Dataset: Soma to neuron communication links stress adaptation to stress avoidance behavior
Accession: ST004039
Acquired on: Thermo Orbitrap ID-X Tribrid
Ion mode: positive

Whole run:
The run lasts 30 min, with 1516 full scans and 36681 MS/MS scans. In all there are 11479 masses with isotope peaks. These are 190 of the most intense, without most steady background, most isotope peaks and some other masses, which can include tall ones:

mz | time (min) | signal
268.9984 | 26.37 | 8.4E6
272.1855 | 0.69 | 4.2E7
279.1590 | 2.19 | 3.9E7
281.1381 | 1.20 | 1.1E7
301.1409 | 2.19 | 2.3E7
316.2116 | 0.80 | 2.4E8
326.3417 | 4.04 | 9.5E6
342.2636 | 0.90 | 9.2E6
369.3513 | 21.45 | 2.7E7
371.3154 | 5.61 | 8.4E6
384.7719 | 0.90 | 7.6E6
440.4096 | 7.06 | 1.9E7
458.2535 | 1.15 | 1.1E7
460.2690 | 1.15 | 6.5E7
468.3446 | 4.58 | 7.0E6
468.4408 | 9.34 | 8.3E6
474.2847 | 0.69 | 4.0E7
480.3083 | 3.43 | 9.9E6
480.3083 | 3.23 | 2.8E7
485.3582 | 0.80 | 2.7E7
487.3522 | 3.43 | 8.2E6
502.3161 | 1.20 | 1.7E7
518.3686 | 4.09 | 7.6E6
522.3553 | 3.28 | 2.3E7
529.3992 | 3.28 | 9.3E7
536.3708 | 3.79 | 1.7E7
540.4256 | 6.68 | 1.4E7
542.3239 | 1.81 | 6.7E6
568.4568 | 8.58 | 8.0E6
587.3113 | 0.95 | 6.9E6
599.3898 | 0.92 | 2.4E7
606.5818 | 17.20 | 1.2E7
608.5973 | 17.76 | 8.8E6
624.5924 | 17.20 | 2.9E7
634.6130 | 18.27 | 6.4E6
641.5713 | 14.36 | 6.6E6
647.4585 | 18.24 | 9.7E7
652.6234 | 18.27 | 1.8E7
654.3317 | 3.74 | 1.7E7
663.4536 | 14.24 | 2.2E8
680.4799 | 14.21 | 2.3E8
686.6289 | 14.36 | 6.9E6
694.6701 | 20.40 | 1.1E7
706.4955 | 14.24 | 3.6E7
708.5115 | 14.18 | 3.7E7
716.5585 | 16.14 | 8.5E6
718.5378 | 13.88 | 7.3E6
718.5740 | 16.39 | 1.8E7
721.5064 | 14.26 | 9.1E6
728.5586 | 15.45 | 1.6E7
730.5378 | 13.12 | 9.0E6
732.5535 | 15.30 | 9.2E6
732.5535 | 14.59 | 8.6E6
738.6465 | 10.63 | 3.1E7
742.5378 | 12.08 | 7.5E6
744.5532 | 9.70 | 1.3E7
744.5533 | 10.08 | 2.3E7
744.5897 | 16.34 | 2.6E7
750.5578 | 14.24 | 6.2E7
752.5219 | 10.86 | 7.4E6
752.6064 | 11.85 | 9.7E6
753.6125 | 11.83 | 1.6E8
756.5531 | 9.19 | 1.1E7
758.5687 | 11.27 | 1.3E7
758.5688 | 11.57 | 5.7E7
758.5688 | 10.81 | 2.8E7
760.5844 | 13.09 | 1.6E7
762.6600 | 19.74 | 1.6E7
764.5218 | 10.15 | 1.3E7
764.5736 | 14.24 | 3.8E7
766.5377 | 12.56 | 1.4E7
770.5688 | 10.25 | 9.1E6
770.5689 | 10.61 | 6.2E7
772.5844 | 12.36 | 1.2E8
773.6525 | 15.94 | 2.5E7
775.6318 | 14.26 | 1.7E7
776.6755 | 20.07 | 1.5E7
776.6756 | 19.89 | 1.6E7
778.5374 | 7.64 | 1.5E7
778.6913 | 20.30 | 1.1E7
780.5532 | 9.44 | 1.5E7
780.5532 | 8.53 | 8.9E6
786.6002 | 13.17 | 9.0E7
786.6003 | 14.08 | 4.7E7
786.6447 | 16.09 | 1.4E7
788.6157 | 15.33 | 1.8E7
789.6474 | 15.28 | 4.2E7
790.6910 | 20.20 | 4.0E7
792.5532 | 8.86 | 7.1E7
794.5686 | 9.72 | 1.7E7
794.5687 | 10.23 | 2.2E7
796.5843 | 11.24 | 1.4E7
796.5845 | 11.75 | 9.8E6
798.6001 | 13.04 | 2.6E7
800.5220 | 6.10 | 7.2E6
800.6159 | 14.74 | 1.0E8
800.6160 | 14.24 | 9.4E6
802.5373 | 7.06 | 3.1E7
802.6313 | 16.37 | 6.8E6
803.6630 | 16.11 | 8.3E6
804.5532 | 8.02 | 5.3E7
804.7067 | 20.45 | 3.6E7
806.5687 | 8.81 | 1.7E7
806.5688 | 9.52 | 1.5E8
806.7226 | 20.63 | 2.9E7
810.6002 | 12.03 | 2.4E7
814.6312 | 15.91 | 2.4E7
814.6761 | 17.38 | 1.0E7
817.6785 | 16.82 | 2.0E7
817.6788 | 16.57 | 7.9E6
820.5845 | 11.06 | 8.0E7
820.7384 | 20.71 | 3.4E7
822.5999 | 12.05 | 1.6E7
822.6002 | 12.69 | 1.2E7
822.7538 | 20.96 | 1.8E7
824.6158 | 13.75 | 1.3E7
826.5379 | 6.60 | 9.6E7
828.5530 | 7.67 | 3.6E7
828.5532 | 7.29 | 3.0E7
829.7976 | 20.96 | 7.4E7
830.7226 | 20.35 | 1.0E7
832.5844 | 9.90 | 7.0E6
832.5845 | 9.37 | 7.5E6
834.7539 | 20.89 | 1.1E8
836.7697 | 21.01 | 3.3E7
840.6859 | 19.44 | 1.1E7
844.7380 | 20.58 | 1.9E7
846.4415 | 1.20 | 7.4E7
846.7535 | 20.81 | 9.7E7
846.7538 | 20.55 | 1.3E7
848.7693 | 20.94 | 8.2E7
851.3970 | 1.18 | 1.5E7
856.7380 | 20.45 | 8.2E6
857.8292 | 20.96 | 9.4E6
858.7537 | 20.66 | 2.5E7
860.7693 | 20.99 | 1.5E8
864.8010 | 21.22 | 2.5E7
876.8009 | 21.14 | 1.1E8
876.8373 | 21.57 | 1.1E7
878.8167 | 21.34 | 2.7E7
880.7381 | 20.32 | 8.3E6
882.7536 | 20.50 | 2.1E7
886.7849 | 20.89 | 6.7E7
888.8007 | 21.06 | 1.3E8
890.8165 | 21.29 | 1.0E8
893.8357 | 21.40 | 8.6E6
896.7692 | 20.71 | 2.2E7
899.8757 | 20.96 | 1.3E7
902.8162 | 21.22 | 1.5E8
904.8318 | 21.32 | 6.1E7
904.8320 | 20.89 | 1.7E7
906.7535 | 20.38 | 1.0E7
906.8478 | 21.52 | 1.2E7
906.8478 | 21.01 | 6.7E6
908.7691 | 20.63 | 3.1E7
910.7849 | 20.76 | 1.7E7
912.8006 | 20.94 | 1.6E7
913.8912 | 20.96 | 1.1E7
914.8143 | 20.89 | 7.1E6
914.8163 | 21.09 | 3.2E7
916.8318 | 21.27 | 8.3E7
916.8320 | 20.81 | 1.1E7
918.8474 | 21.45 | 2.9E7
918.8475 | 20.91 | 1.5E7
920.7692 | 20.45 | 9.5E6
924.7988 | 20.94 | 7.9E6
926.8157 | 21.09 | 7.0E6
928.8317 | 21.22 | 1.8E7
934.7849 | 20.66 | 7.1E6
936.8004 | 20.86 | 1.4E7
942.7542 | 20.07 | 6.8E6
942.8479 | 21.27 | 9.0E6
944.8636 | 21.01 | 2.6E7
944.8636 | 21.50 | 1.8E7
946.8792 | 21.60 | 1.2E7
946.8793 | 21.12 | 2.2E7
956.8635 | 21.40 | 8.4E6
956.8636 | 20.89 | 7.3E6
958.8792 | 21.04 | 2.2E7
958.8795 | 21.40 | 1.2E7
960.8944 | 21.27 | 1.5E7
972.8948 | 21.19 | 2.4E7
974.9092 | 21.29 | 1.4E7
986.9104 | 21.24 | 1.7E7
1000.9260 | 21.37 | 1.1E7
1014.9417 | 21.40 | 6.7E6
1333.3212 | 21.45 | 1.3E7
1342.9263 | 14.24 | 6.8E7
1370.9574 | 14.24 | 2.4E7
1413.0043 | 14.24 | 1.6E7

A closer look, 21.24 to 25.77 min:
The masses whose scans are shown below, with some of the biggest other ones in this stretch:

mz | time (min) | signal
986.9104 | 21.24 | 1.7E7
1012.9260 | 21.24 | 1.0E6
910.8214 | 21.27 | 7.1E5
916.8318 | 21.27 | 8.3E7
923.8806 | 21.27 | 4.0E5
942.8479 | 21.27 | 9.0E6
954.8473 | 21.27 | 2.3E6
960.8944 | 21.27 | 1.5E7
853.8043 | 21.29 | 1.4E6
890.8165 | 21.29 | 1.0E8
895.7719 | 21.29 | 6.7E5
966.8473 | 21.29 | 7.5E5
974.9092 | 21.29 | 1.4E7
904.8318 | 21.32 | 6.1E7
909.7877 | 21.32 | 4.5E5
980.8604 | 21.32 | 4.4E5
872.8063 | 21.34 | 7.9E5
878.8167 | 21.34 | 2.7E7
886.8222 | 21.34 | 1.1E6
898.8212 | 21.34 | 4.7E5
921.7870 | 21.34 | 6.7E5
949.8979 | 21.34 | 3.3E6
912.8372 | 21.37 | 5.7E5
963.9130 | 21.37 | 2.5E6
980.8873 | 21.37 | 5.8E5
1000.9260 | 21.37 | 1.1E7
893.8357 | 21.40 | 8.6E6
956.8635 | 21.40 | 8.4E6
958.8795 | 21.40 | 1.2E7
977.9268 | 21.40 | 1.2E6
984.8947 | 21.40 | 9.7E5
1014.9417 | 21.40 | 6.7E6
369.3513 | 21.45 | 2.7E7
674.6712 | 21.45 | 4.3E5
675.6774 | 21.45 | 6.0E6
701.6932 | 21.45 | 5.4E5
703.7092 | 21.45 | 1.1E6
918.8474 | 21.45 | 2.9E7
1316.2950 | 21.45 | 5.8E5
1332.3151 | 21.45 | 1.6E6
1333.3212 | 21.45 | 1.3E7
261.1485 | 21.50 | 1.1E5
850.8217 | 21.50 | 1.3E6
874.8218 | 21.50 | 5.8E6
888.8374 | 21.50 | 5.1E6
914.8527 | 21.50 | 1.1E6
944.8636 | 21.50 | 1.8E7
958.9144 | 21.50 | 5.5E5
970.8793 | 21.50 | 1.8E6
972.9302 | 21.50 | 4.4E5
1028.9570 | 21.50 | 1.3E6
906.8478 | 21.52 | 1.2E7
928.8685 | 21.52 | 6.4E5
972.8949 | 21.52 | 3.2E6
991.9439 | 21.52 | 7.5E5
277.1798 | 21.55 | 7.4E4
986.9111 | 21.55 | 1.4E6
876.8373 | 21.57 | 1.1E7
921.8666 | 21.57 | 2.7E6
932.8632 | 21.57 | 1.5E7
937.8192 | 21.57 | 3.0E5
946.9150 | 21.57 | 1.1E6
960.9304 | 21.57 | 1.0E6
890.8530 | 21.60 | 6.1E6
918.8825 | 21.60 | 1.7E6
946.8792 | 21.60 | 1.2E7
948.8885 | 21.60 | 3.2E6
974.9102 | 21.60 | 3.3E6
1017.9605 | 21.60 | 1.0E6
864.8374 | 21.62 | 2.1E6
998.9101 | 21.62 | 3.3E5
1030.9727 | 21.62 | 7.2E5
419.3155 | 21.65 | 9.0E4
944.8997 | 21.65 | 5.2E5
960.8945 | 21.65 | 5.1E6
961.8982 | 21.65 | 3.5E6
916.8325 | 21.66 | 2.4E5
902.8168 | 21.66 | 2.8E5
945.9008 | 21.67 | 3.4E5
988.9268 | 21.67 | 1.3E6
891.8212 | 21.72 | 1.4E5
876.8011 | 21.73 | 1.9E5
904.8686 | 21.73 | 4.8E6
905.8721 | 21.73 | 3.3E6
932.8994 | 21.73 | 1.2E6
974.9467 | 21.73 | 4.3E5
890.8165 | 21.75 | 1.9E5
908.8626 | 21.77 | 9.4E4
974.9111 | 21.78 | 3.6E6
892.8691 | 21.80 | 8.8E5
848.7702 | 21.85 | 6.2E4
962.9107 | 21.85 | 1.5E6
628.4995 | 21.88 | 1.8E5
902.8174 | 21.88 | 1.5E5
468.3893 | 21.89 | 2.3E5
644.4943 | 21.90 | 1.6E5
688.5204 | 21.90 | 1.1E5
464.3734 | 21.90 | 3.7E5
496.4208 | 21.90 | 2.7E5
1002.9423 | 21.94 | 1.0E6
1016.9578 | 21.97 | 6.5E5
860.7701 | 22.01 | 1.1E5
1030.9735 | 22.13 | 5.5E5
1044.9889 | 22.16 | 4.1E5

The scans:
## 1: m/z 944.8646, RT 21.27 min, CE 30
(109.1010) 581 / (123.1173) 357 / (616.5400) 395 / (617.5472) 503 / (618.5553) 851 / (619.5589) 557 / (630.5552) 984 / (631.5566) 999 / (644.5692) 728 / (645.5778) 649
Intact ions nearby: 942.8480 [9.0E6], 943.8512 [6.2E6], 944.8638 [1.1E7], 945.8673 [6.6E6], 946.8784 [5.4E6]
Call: Composition C60H114NO6+; not identified further.

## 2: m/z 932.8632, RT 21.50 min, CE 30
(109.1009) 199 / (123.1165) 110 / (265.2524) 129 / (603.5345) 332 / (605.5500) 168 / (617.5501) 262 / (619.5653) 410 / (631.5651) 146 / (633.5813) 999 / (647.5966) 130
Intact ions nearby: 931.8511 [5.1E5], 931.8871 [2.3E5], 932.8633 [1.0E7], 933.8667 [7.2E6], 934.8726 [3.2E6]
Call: triacylglycerol; TG 56:2; C59H110O6; [M+NH4]+. Sum composition; the individual chains are not resolved.
Annotated peaks:
  109.1009: C8H13+
  123.1165: C9H15+
  265.2524: C18H33O+
  603.5345: C39H71O4+
  605.5500: C39H73O4+
  617.5501: C40H73O4+
  619.5653: C40H75O4+
  631.5651: C41H75O4+
  633.5813: C41H77O4+
  647.5966: C42H79O4+

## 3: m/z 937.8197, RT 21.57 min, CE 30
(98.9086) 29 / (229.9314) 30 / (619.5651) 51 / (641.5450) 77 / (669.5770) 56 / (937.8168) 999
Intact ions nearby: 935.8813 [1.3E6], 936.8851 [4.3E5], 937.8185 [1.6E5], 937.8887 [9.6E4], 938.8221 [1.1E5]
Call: Elutes with scan 2, and together they fit one molecule, C59H110O6, as [M+NH4]+ there and [M+Na]+ here. So this ion is probably C59H110NaO6+.
Annotated peaks:
  619.5651: C40H75O4+
  641.5450: C40H74NaO4+
  669.5770: C42H78NaO4+
  937.8168: precursor

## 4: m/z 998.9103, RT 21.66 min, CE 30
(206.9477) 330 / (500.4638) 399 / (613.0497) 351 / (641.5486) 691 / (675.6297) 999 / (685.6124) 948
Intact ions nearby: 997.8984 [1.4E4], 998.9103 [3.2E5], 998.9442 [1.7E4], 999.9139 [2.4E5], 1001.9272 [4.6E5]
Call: Lipid: TG 61:4 (C64H116O6, [M+NH4]+).
Annotated peaks:
  641.5486: C42H73O4+
  685.6124: C45H81O4+

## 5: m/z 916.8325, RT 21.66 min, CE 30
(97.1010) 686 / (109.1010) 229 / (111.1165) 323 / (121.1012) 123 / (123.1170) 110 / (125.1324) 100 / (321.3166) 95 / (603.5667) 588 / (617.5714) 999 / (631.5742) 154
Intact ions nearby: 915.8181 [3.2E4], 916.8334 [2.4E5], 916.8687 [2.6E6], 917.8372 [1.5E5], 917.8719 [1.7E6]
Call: Best ion formula, uncertain: C58H110NO6+.
Annotated peaks:
  97.1010: C7H13+
  109.1010: C8H13+
  111.1165: C8H15+
  121.1012: C9H13+
  123.1170: C9H15+
  125.1324: C9H17+
  617.5714: C37H77O6+

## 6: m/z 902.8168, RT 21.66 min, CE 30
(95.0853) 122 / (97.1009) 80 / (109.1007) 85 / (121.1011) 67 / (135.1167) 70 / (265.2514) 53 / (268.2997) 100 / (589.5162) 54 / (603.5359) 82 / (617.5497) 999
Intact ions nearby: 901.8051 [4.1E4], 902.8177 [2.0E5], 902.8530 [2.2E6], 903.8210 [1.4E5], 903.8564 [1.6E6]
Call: Best ion formula, uncertain: C57H108NO6+.
Annotated peaks:
  95.0853: C7H11+
  97.1009: C7H13+
  109.1007: C8H13+
  121.1011: C9H13+
  135.1167: C10H15+
  265.2514: C18H33O+
  268.2997: C18H38N+
  617.5497: C40H73O4+

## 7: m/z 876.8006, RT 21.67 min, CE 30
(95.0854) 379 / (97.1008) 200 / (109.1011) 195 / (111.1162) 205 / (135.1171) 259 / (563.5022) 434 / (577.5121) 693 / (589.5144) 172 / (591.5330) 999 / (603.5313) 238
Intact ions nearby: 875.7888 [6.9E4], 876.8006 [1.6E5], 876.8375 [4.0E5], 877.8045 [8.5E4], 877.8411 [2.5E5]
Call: Likely formula C55H102O6 ([M+NH4]+, ion C55H106NO6+).
Annotated peaks:
  95.0854: C7H11+
  97.1008: C7H13+
  109.1011: C8H13+
  111.1162: C8H15+
  135.1171: C10H15+
  563.5022: C36H67O4+
  591.5330: C38H71O4+

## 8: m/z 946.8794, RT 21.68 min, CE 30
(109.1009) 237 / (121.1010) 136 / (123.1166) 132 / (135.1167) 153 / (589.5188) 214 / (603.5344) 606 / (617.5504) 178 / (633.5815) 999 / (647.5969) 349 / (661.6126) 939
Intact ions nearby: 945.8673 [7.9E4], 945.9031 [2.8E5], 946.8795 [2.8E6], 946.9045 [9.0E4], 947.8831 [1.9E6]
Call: Lipid: TG 57:2 (C60H112O6, [M+NH4]+).
Annotated peaks:
  109.1009: C8H13+
  121.1010: C9H13+
  123.1166: C9H15+
  135.1167: C10H15+
  589.5188: C38H69O4+
  603.5344: C39H71O4+
  617.5504: C40H73O4+
  633.5815: C41H77O4+
  647.5969: C42H79O4+
  661.6126: C43H81O4+

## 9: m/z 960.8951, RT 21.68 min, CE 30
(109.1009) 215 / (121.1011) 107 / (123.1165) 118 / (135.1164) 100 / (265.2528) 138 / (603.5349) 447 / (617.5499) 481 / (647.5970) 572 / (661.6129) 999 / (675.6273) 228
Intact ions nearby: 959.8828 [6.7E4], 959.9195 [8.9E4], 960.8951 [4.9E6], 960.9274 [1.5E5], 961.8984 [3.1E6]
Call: Level 3: TG 58:2 | C61H114O6 | [M+NH4]+. Sum composition; the individual chains are not resolved.
Annotated peaks:
  109.1009: C8H13+
  121.1011: C9H13+
  123.1165: C9H15+
  135.1164: C10H15+
  265.2528: C18H33O+
  603.5349: C39H71O4+
  617.5499: C40H73O4+
  647.5970: C42H79O4+
  661.6129: C43H81O4+
  675.6273: C44H83O4+

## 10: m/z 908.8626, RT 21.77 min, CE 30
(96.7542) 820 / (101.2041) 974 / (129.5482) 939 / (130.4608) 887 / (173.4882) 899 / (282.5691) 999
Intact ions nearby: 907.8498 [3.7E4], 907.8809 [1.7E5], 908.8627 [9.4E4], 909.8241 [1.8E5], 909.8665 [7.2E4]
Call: Composition C57H114NO6+; not identified further. This scan alone may not settle the call. Some main peaks are unassigned, so the spectrum may be mixed.

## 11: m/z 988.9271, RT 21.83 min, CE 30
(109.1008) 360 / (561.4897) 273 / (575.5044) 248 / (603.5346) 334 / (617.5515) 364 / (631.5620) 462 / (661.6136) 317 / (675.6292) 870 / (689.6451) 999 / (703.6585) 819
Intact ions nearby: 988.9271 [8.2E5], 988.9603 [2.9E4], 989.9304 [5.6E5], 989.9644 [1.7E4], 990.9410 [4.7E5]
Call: Lipid: TG 60:2 (C63H118O6, [M+NH4]+).
Annotated peaks:
  109.1008: C8H13+
  603.5346: C39H71O4+
  661.6136: C43H81O4+
  675.6292: C44H83O4+
  703.6585: C46H87O4+

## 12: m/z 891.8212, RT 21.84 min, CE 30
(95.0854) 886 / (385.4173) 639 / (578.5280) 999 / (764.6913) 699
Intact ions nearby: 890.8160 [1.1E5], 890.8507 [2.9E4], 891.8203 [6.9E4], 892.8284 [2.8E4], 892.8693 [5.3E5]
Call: Composition C56H108NO6+; not identified further. What was isolated is the M+1 isotope of that ion.

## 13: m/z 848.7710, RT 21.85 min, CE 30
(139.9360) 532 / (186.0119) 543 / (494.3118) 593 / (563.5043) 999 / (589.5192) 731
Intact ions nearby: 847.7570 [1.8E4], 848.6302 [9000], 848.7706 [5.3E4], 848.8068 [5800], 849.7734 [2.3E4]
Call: Composition C53H102NO6+; not identified further. This scan alone may not settle the call.

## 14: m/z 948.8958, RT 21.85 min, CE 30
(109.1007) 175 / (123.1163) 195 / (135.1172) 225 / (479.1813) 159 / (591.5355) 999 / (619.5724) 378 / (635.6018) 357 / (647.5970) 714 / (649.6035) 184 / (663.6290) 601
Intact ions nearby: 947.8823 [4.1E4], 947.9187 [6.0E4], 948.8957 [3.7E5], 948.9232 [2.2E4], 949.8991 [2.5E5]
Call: triacylglycerol; TG 57:1; C60H114O6; [M+NH4]+.
Annotated peaks:
  109.1007: C8H13+
  123.1163: C9H15+
  135.1172: C10H15+
  647.5970: C42H79O4+
  663.6290: C43H83O4+

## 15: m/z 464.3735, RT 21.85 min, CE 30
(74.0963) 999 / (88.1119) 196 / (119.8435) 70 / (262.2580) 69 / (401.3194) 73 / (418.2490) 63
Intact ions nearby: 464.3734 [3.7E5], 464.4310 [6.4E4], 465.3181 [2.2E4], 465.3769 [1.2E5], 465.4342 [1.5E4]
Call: Best ion formula, uncertain: C28H50NO4+.
Annotated peaks:
  74.0963: C4H12N+
  88.1119: C5H14N+

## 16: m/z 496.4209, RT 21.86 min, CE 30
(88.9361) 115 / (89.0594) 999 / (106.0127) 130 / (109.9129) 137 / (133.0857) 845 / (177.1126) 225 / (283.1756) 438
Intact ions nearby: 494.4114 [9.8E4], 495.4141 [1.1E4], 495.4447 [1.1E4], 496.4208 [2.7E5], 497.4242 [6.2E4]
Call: Likely formula C26H54O7 ([M+NH4]+, ion C26H58NO7+).
Annotated peaks:
  283.1756: C12H27O7+

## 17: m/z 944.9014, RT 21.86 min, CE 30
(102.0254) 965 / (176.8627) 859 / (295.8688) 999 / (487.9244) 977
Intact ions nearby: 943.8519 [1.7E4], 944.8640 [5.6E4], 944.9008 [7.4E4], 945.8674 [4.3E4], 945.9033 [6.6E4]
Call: Best ion formula, uncertain: C61H118NO5+. This scan alone may not settle the call. Some main peaks are unassigned, so the spectrum may be mixed.

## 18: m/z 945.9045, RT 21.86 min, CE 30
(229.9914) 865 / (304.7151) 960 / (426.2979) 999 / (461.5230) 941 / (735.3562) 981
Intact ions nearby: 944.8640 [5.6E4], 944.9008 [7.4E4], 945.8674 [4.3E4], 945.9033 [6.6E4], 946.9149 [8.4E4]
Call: Best ion formula, uncertain: C61H118NO5+. What was isolated is the M+1 isotope of that ion.

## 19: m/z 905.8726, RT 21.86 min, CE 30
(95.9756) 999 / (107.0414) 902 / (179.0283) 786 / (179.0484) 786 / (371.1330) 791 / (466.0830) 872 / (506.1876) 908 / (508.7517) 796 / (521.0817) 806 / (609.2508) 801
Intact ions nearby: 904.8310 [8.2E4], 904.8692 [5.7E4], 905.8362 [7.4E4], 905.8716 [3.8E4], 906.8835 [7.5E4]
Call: Best ion formula, uncertain: C58H114NO5+. What was isolated is the M+1 isotope of that ion. The spectrum may be mixed.

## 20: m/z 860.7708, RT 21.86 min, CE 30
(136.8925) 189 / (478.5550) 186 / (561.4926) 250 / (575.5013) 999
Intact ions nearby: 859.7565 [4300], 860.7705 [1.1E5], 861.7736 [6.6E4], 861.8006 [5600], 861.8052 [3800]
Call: Likely formula C54H98O6 ([M+NH4]+, ion C54H102NO6+).
Annotated peaks:
  575.5013: C37H67O4+

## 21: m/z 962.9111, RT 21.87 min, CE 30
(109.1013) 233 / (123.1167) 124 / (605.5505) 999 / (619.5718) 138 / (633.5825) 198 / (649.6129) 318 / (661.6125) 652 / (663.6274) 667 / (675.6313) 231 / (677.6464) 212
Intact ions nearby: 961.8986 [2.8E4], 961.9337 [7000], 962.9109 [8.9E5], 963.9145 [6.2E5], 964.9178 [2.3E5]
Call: [M+NH4]+ of TG 58:1, C61H116O6 (rule-based lipid annotation).
Annotated peaks:
  109.1013: C8H13+
  123.1167: C9H15+
  605.5505: C39H73O4+
  649.6129: C42H81O4+
  661.6125: C43H81O4+
  663.6274: C43H83O4+

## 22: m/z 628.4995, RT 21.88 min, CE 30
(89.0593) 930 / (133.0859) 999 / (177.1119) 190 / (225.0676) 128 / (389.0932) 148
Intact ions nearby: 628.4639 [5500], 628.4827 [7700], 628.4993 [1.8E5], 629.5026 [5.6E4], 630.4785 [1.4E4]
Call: Tentatively CCCCCCCCCCCCCCOCCOCCOCCOCCOCCOCCOCCOCCOCCO or a related isomer (C32H66O10, [M+NH4]+).
Annotated peaks:
  89.0593: C4H9O2+
  133.0859: C6H13O3+
  177.1119: C8H17O4+

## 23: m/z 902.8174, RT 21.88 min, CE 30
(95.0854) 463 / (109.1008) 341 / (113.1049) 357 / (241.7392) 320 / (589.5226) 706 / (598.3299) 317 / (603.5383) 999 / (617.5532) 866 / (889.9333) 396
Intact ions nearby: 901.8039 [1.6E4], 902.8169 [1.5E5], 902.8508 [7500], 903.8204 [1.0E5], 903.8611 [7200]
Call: Composition C57H108NO6+; not identified further. This scan alone may not settle the call.

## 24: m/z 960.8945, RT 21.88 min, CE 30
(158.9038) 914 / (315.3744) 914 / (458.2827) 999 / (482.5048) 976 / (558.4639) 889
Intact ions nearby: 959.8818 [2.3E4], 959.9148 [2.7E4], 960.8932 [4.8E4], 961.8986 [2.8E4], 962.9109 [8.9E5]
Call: Best ion formula, uncertain: C61H118NO6+. Some main peaks are unassigned, so the spectrum may be mixed.

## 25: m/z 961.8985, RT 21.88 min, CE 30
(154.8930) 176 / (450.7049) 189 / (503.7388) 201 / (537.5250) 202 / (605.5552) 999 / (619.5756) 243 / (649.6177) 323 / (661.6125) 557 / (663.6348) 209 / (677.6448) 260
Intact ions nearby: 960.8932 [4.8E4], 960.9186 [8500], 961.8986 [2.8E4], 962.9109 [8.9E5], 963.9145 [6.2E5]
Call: Composition C61H118NO6+; not identified further. What was isolated is the M+1 isotope of that ion.

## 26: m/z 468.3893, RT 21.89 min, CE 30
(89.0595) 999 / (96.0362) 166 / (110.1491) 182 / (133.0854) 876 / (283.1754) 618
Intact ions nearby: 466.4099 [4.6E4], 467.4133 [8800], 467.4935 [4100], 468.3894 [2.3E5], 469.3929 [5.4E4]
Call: Likely formula C24H50O7 ([M+NH4]+, ion C24H54NO7+).
Annotated peaks:
  283.1754: C12H27O7+
Possible structures for C24H50O7 [M+NH4]+ (probability):
  Hexaethylene glycol monododecyl ether, CCCCCCCCCCCCOCCOCCOCCOCCOCCOCCO, p=0.26
  not listed, p=0.74

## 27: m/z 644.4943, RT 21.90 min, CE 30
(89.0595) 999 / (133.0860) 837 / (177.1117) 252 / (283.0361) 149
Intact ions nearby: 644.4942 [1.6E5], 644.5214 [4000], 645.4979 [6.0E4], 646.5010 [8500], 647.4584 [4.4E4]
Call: Tentatively CCCCCCCCCCCCOCCOCCOCCOCCOCCOCCOCCOCCOCCOCCO or a related isomer (C32H66O11, [M+NH4]+). Likely class: Organooxygen compounds.
Annotated peaks:
  89.0595: C4H9O2+
  133.0860: C6H13O3+
  177.1117: C8H17O4+

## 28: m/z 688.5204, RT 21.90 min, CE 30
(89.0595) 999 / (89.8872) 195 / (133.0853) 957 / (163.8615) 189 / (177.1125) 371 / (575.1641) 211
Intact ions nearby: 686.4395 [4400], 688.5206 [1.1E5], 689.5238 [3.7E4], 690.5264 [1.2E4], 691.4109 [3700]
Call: Tentatively CCCCCCCCCCCCOCCOCCOCCOCCOCCOCCOCCOCCOCCOCCOCCO or a related isomer (C34H70O12, [M+NH4]+).
Annotated peaks:
  89.0595: C4H9O2+
  133.0853: C6H13O3+
  177.1125: C8H17O4+

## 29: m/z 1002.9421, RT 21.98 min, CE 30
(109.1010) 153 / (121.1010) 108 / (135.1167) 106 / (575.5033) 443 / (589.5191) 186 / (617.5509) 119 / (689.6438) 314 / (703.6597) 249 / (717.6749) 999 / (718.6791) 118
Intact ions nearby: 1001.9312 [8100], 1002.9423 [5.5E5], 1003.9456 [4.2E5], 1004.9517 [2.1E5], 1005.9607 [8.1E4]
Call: Level 3: TG 61:2 | C64H120O6 | [M+NH4]+.
Annotated peaks:
  109.1010: C8H13+
  121.1010: C9H13+
  135.1167: C10H15+
  575.5033: C37H67O4+
  589.5191: C38H69O4+
  617.5509: C40H73O4+
  689.6438: C45H85O4+
  703.6597: C46H87O4+
  717.6749: C47H89O4+

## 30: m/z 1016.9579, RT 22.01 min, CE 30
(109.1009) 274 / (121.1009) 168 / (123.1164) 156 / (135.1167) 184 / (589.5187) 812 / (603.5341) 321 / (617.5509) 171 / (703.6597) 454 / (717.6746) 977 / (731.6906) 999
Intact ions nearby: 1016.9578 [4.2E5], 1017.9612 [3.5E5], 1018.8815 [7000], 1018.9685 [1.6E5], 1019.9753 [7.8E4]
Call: triacylglycerol; TG 62:2; C65H122O6; [M+NH4]+.
Annotated peaks:
  109.1009: C8H13+
  121.1009: C9H13+
  123.1164: C9H15+
  135.1167: C10H15+
  589.5187: C38H69O4+
  603.5341: C39H71O4+
  617.5509: C40H73O4+
  703.6597: C46H87O4+
  717.6746: C47H89O4+
  731.6906: C48H91O4+

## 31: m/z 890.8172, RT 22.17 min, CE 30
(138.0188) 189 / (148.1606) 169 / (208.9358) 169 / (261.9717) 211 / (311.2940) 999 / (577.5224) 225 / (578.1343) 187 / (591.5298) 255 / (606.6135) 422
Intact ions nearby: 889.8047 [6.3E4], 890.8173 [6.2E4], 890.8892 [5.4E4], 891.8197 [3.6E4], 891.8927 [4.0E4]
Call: Best ion formula, uncertain: C56H108NO6+.

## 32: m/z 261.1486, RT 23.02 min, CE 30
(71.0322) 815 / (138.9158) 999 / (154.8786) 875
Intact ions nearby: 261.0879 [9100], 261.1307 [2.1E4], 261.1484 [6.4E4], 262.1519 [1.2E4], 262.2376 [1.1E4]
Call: Composition C16H21O3+; not identified further. Another ion of the same compound would help confirm this. Some main peaks are unassigned, so the spectrum may be mixed.

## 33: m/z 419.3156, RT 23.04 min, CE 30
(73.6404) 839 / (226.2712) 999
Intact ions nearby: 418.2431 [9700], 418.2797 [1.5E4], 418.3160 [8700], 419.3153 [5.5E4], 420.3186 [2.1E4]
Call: Best ion formula, uncertain: C26H43O4+. This scan alone may not settle the call. Some main peaks are unassigned, so the spectrum may be mixed.

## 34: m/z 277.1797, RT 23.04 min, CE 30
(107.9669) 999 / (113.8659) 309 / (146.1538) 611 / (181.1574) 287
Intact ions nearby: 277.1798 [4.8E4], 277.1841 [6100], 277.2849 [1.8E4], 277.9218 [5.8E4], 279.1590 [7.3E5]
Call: Best ion formula, uncertain: C17H25O3+. Another ion of the same compound would help confirm this. Some main peaks are unassigned, so the spectrum may be mixed. The spectrum may be mixed.

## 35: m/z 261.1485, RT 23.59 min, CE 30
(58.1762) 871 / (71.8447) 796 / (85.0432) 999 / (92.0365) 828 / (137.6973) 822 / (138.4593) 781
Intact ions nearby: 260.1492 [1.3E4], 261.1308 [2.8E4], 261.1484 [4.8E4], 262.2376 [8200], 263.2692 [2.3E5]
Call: Composition C16H21O3+; not identified further. Another ion of the same compound would help confirm this. Some main peaks are unassigned, so the spectrum may be mixed.

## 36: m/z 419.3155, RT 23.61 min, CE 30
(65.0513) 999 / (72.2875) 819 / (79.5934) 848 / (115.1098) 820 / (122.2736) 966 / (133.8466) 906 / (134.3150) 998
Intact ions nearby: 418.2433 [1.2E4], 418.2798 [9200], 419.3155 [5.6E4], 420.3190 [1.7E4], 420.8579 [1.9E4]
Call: Best ion formula, uncertain: C26H43O4+. This scan alone may not settle the call. Some main peaks are unassigned, so the spectrum may be mixed.

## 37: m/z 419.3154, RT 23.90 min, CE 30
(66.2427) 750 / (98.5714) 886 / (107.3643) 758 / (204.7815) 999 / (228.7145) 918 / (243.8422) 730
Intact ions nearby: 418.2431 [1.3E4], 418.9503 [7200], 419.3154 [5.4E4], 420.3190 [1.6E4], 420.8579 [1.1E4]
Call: Best ion formula, uncertain: C26H43O4+. This scan alone may not settle the call. Some main peaks are unassigned, so the spectrum may be mixed.

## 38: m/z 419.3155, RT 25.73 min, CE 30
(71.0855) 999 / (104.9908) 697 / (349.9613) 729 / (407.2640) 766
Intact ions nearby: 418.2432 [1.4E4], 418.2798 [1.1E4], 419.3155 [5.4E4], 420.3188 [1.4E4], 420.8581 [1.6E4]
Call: Best ion formula, uncertain: C26H43O4+. Some main peaks are unassigned, so the spectrum may be mixed.

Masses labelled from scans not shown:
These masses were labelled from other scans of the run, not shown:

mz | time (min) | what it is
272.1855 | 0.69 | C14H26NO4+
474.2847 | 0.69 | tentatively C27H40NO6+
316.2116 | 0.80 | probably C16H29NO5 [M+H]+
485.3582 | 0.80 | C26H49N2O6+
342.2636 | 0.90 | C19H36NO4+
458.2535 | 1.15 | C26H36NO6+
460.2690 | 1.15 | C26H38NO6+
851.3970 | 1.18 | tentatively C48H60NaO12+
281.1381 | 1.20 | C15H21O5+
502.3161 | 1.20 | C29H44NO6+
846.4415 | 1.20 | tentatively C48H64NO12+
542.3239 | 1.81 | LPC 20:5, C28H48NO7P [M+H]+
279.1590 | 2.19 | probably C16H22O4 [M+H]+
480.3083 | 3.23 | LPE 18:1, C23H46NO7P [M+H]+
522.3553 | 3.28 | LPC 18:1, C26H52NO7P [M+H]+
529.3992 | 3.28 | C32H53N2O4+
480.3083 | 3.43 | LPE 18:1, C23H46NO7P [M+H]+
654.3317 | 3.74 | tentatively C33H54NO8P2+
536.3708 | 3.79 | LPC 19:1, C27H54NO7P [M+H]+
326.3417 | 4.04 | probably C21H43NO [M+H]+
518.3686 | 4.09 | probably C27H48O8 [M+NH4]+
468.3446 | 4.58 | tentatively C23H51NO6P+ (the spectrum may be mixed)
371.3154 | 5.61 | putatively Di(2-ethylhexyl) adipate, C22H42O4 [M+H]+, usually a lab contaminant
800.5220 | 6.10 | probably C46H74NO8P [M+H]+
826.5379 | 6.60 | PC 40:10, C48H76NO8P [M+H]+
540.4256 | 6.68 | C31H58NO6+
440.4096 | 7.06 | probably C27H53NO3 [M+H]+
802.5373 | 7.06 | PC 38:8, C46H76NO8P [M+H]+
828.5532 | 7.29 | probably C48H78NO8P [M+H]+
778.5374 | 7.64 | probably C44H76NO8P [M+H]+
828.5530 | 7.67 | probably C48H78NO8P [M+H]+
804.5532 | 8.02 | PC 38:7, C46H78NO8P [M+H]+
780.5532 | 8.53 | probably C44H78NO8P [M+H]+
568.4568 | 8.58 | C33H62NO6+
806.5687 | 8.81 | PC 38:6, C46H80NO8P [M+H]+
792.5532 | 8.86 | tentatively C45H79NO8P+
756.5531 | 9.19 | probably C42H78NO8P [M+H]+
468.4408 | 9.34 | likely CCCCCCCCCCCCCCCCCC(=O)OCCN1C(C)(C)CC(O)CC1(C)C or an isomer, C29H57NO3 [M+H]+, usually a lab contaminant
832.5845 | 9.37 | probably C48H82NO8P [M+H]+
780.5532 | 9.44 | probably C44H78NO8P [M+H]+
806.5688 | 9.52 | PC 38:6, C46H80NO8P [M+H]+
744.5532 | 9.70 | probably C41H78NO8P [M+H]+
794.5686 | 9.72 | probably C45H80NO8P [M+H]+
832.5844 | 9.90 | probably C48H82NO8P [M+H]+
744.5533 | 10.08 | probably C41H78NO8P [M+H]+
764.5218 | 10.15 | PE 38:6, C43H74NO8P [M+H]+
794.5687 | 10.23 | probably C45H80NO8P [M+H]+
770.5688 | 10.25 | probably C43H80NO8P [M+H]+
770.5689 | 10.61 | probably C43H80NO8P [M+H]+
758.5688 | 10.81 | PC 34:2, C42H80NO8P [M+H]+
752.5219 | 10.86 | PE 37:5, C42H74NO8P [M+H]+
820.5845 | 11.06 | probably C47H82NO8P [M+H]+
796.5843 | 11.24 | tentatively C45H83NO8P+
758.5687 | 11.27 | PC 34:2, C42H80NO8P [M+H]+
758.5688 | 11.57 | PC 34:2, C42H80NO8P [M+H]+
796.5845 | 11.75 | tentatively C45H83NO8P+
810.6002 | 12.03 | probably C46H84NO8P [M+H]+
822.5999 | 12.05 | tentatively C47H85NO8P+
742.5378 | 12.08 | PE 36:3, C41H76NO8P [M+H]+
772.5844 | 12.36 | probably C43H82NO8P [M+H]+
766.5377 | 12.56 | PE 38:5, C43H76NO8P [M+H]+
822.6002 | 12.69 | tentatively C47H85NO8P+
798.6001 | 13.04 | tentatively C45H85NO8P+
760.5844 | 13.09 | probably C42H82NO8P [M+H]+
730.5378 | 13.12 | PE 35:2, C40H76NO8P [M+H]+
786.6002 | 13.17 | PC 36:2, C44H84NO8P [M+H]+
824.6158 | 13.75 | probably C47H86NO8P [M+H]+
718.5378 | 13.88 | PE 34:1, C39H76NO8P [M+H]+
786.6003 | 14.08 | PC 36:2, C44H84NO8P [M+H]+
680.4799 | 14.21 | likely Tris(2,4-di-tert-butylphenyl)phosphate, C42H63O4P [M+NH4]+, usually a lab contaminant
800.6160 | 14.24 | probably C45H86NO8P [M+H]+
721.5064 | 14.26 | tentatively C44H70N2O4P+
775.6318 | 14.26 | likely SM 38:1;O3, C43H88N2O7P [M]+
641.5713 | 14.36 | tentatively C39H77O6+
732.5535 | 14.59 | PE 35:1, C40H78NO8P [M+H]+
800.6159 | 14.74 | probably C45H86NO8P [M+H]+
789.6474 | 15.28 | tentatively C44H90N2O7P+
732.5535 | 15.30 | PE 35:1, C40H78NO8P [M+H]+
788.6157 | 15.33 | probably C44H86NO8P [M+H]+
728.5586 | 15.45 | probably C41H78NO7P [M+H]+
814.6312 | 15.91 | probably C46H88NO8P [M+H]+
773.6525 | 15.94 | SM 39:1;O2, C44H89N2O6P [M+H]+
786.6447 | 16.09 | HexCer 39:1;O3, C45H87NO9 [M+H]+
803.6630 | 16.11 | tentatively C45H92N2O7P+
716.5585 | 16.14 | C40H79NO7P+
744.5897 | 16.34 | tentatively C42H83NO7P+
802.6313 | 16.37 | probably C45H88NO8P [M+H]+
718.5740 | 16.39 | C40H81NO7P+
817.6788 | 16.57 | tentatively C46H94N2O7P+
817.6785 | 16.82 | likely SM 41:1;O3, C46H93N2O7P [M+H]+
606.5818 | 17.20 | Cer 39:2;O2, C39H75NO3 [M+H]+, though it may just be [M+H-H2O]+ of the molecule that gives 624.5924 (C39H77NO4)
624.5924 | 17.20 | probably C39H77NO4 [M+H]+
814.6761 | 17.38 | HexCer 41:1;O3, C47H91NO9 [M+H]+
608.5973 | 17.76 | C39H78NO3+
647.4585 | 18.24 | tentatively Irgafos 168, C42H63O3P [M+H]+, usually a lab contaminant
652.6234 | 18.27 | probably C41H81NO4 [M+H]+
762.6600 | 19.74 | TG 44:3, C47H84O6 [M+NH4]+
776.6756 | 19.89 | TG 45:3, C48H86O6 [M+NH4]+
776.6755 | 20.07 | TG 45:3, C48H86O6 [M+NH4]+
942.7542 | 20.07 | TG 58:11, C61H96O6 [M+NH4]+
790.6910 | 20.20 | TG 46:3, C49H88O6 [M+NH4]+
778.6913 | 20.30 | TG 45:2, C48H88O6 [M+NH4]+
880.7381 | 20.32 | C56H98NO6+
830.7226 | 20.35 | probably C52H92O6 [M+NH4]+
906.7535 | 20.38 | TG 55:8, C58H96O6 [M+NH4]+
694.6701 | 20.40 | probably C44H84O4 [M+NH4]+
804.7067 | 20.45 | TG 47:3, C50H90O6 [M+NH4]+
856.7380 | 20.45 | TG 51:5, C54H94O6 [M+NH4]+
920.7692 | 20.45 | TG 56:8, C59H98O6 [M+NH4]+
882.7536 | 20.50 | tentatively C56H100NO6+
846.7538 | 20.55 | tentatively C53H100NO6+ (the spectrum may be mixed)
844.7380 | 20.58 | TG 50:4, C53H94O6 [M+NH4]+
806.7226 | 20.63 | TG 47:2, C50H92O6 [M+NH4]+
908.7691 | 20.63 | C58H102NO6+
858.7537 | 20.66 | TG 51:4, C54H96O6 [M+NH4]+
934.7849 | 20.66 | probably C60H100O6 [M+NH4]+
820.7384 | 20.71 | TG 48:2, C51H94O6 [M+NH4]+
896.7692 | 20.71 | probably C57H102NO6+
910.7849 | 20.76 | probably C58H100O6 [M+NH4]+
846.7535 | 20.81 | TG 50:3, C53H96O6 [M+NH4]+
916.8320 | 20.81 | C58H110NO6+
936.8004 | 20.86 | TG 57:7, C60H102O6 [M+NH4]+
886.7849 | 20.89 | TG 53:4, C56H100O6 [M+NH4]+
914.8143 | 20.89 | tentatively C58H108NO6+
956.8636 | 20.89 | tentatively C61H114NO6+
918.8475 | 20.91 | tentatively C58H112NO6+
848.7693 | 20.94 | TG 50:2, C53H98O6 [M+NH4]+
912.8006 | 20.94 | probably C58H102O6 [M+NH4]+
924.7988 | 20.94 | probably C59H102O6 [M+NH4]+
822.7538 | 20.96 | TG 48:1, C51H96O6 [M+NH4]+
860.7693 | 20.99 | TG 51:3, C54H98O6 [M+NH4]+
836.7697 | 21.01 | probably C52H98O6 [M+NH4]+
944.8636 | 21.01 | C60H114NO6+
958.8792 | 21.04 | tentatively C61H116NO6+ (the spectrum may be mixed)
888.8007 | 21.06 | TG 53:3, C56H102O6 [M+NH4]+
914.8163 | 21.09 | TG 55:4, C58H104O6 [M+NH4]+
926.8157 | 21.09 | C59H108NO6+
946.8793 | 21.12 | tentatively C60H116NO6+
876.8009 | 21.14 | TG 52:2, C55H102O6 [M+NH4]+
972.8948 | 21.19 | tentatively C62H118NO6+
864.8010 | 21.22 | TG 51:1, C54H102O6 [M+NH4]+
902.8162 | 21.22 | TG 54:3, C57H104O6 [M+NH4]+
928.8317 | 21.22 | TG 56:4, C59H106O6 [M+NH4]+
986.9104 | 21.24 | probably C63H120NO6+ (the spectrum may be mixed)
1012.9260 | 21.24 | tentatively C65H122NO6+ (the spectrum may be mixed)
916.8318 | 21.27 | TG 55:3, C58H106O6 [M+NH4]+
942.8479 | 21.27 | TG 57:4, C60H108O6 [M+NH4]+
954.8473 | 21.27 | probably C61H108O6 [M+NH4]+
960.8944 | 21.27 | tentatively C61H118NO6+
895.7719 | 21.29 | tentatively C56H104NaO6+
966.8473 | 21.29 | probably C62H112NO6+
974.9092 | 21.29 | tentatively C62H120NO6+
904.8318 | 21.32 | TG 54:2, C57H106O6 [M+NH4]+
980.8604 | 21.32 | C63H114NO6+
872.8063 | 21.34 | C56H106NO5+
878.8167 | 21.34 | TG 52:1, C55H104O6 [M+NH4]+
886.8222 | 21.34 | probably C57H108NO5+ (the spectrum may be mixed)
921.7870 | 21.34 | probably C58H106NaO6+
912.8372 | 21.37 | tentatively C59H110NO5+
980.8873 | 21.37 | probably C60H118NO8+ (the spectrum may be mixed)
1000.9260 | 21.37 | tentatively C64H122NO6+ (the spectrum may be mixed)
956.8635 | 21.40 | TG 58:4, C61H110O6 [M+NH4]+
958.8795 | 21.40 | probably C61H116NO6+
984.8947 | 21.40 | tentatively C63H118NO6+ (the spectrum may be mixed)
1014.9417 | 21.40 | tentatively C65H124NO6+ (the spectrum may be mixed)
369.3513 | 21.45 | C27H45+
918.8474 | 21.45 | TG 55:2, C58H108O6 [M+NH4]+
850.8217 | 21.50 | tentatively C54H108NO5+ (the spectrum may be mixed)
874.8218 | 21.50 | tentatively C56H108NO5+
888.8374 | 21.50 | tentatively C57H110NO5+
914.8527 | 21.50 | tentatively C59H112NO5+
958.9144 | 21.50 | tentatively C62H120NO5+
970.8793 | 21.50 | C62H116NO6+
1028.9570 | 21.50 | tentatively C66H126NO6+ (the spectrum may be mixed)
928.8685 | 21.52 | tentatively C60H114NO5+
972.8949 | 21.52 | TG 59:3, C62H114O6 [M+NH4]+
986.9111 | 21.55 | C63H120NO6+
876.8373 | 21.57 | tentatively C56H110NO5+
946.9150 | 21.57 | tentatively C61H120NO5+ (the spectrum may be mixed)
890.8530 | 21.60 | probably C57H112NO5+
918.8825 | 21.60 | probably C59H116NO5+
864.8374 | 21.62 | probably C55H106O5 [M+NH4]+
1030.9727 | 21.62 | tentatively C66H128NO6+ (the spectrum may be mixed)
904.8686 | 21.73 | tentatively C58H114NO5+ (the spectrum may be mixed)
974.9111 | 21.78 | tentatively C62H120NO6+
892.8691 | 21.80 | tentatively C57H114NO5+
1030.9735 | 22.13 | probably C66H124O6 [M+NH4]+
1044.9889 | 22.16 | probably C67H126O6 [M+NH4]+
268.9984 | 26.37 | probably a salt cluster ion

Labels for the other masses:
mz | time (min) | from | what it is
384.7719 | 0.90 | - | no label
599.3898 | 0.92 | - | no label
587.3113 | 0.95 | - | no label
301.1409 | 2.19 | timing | probably [M+Na]+ of the molecule that gives 279.1590 (C16H22O4)
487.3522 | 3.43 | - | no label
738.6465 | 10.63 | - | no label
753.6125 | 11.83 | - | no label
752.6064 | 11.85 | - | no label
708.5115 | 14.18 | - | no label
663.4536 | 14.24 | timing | probably [M+H]+ of the molecule that gives 680.4799 (likely Tris(2,4-di-tert-butylphenyl)phosphate), usually a lab contaminant
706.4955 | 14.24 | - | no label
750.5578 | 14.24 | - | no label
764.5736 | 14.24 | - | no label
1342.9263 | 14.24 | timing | probably [2M+NH4]+ of the molecule that gives 680.4799 (likely Tris(2,4-di-tert-butylphenyl)phosphate), usually a lab contaminant
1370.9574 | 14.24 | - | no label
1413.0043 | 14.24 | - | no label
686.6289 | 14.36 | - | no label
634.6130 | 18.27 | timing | probably [M+H-H2O]+ of the molecule that gives 652.6234 (C41H81NO4)
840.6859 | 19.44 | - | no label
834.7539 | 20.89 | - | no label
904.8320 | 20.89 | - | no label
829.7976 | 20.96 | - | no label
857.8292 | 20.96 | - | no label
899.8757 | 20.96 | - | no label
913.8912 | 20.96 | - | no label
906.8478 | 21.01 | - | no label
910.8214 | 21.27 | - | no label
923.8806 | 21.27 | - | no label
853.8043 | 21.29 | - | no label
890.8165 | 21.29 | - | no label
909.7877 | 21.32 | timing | probably [M+Na]+ of the molecule that gives 904.8318 (TG 54:2)
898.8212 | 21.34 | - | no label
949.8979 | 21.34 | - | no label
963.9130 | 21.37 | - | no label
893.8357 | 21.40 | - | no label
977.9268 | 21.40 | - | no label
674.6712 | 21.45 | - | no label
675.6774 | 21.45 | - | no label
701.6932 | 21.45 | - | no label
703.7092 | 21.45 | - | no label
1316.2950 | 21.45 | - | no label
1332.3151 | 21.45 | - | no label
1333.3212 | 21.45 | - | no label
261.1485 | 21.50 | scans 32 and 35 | probably C16H21O3+ (the spectrum may be mixed)
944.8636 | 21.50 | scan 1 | probably C60H114NO6+
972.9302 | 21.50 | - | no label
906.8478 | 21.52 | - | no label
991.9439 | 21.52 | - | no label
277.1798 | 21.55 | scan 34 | tentatively C17H25O3+ (the spectrum may be mixed)
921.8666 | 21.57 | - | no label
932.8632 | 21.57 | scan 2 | TG 56:2, C59H110O6 [M+NH4]+
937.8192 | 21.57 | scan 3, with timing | probably [M+Na]+ of the molecule that gives 932.8632 (TG 56:2)
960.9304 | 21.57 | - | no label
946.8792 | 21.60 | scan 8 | TG 57:2, C60H112O6 [M+NH4]+
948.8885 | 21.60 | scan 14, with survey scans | probably an isotope peak of 946.8792, and not the ion that its scan alone suggests
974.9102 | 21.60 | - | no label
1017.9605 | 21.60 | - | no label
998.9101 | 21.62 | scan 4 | TG 61:4, C64H116O6 [M+NH4]+
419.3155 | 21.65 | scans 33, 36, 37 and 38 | tentatively C26H43O4+ (the spectrum may be mixed)
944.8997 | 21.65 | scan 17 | tentatively C61H118NO5+ (the spectrum may be mixed)
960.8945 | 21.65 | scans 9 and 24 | TG 58:2, C61H114O6 [M+NH4]+
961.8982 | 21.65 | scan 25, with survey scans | probably an isotope peak of 960.8945
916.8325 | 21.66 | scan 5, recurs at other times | tentatively C58H110NO6+ (perhaps background, or a peak's tail)
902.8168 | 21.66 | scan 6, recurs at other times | tentatively C57H108NO6+ (perhaps background, or a peak's tail)
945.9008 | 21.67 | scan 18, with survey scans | probably an isotope peak of 944.8997
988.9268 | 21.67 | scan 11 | TG 60:2, C63H118O6 [M+NH4]+
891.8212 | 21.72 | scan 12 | perhaps an isotope peak of C56H108NO6+
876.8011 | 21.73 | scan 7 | probably C55H102O6 [M+NH4]+
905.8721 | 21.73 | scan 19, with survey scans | probably an isotope peak of 904.8686
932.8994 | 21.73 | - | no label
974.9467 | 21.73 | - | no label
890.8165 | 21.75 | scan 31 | tentatively C56H108NO6+
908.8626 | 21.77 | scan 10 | probably C57H114NO6+ (the spectrum may be mixed)
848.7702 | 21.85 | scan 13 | probably C53H102NO6+
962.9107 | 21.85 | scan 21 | TG 58:1, C61H116O6 [M+NH4]+
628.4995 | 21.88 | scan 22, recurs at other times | tentatively CCCCCCCCCCCCCCOCCOCCOCCOCCOCCOCCOCCOCCOCCO or an isomer, C32H66O10 [M+NH4]+, usually a lab contaminant (perhaps background, or a peak's tail)
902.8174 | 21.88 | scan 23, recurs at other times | probably C57H108NO6+ (perhaps background, or a peak's tail)
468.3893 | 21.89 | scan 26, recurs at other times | probably C24H50O7 [M+NH4]+ (perhaps background, or a peak's tail)
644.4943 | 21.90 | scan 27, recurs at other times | tentatively CCCCCCCCCCCCOCCOCCOCCOCCOCCOCCOCCOCCOCCOCCO or an isomer, C32H66O11 [M+NH4]+, usually a lab contaminant (perhaps background, or a peak's tail)
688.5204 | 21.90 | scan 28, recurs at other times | tentatively CCCCCCCCCCCCOCCOCCOCCOCCOCCOCCOCCOCCOCCOCCOCCO or an isomer, C34H70O12 [M+NH4]+, usually a lab contaminant (perhaps background, or a peak's tail)
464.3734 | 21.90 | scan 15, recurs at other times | tentatively C28H50NO4+ (perhaps background, or a peak's tail)
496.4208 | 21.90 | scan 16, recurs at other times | probably C26H54O7 [M+NH4]+ (perhaps background, or a peak's tail)
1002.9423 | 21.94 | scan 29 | TG 61:2, C64H120O6 [M+NH4]+
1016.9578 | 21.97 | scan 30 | TG 62:2, C65H122O6 [M+NH4]+
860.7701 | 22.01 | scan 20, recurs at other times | probably C54H98O6 [M+NH4]+ (perhaps background, or a peak's tail)

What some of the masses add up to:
- At 2.19 min, 2 masses probably come from one molecule, C16H22O4: 279.1590 [M+H]+ and 301.1409 [M+Na]+.
- At 14.21 min, 3 masses probably come from one molecule, likely Tris(2,4-di-tert-butylphenyl)phosphate (C42H63O4P), usually a lab contaminant: 680.4799 [M+NH4]+, 663.4536 [M+H]+ and 1342.9263 [2M+NH4]+.
- At 18.27 min, 2 masses probably come from one molecule, C41H81NO4: 652.6234 [M+H]+ and 634.6130 [M+H-H2O]+.
- At 21.32 min, 2 masses probably come from one molecule, TG 54:2 (C57H106O6): 904.8318 [M+NH4]+ and 909.7877 [M+Na]+.
- At 21.57 min, 2 masses probably come from one molecule, TG 56:2 (C59H110O6): 932.8632 [M+NH4]+ and 937.8192 [M+Na]+.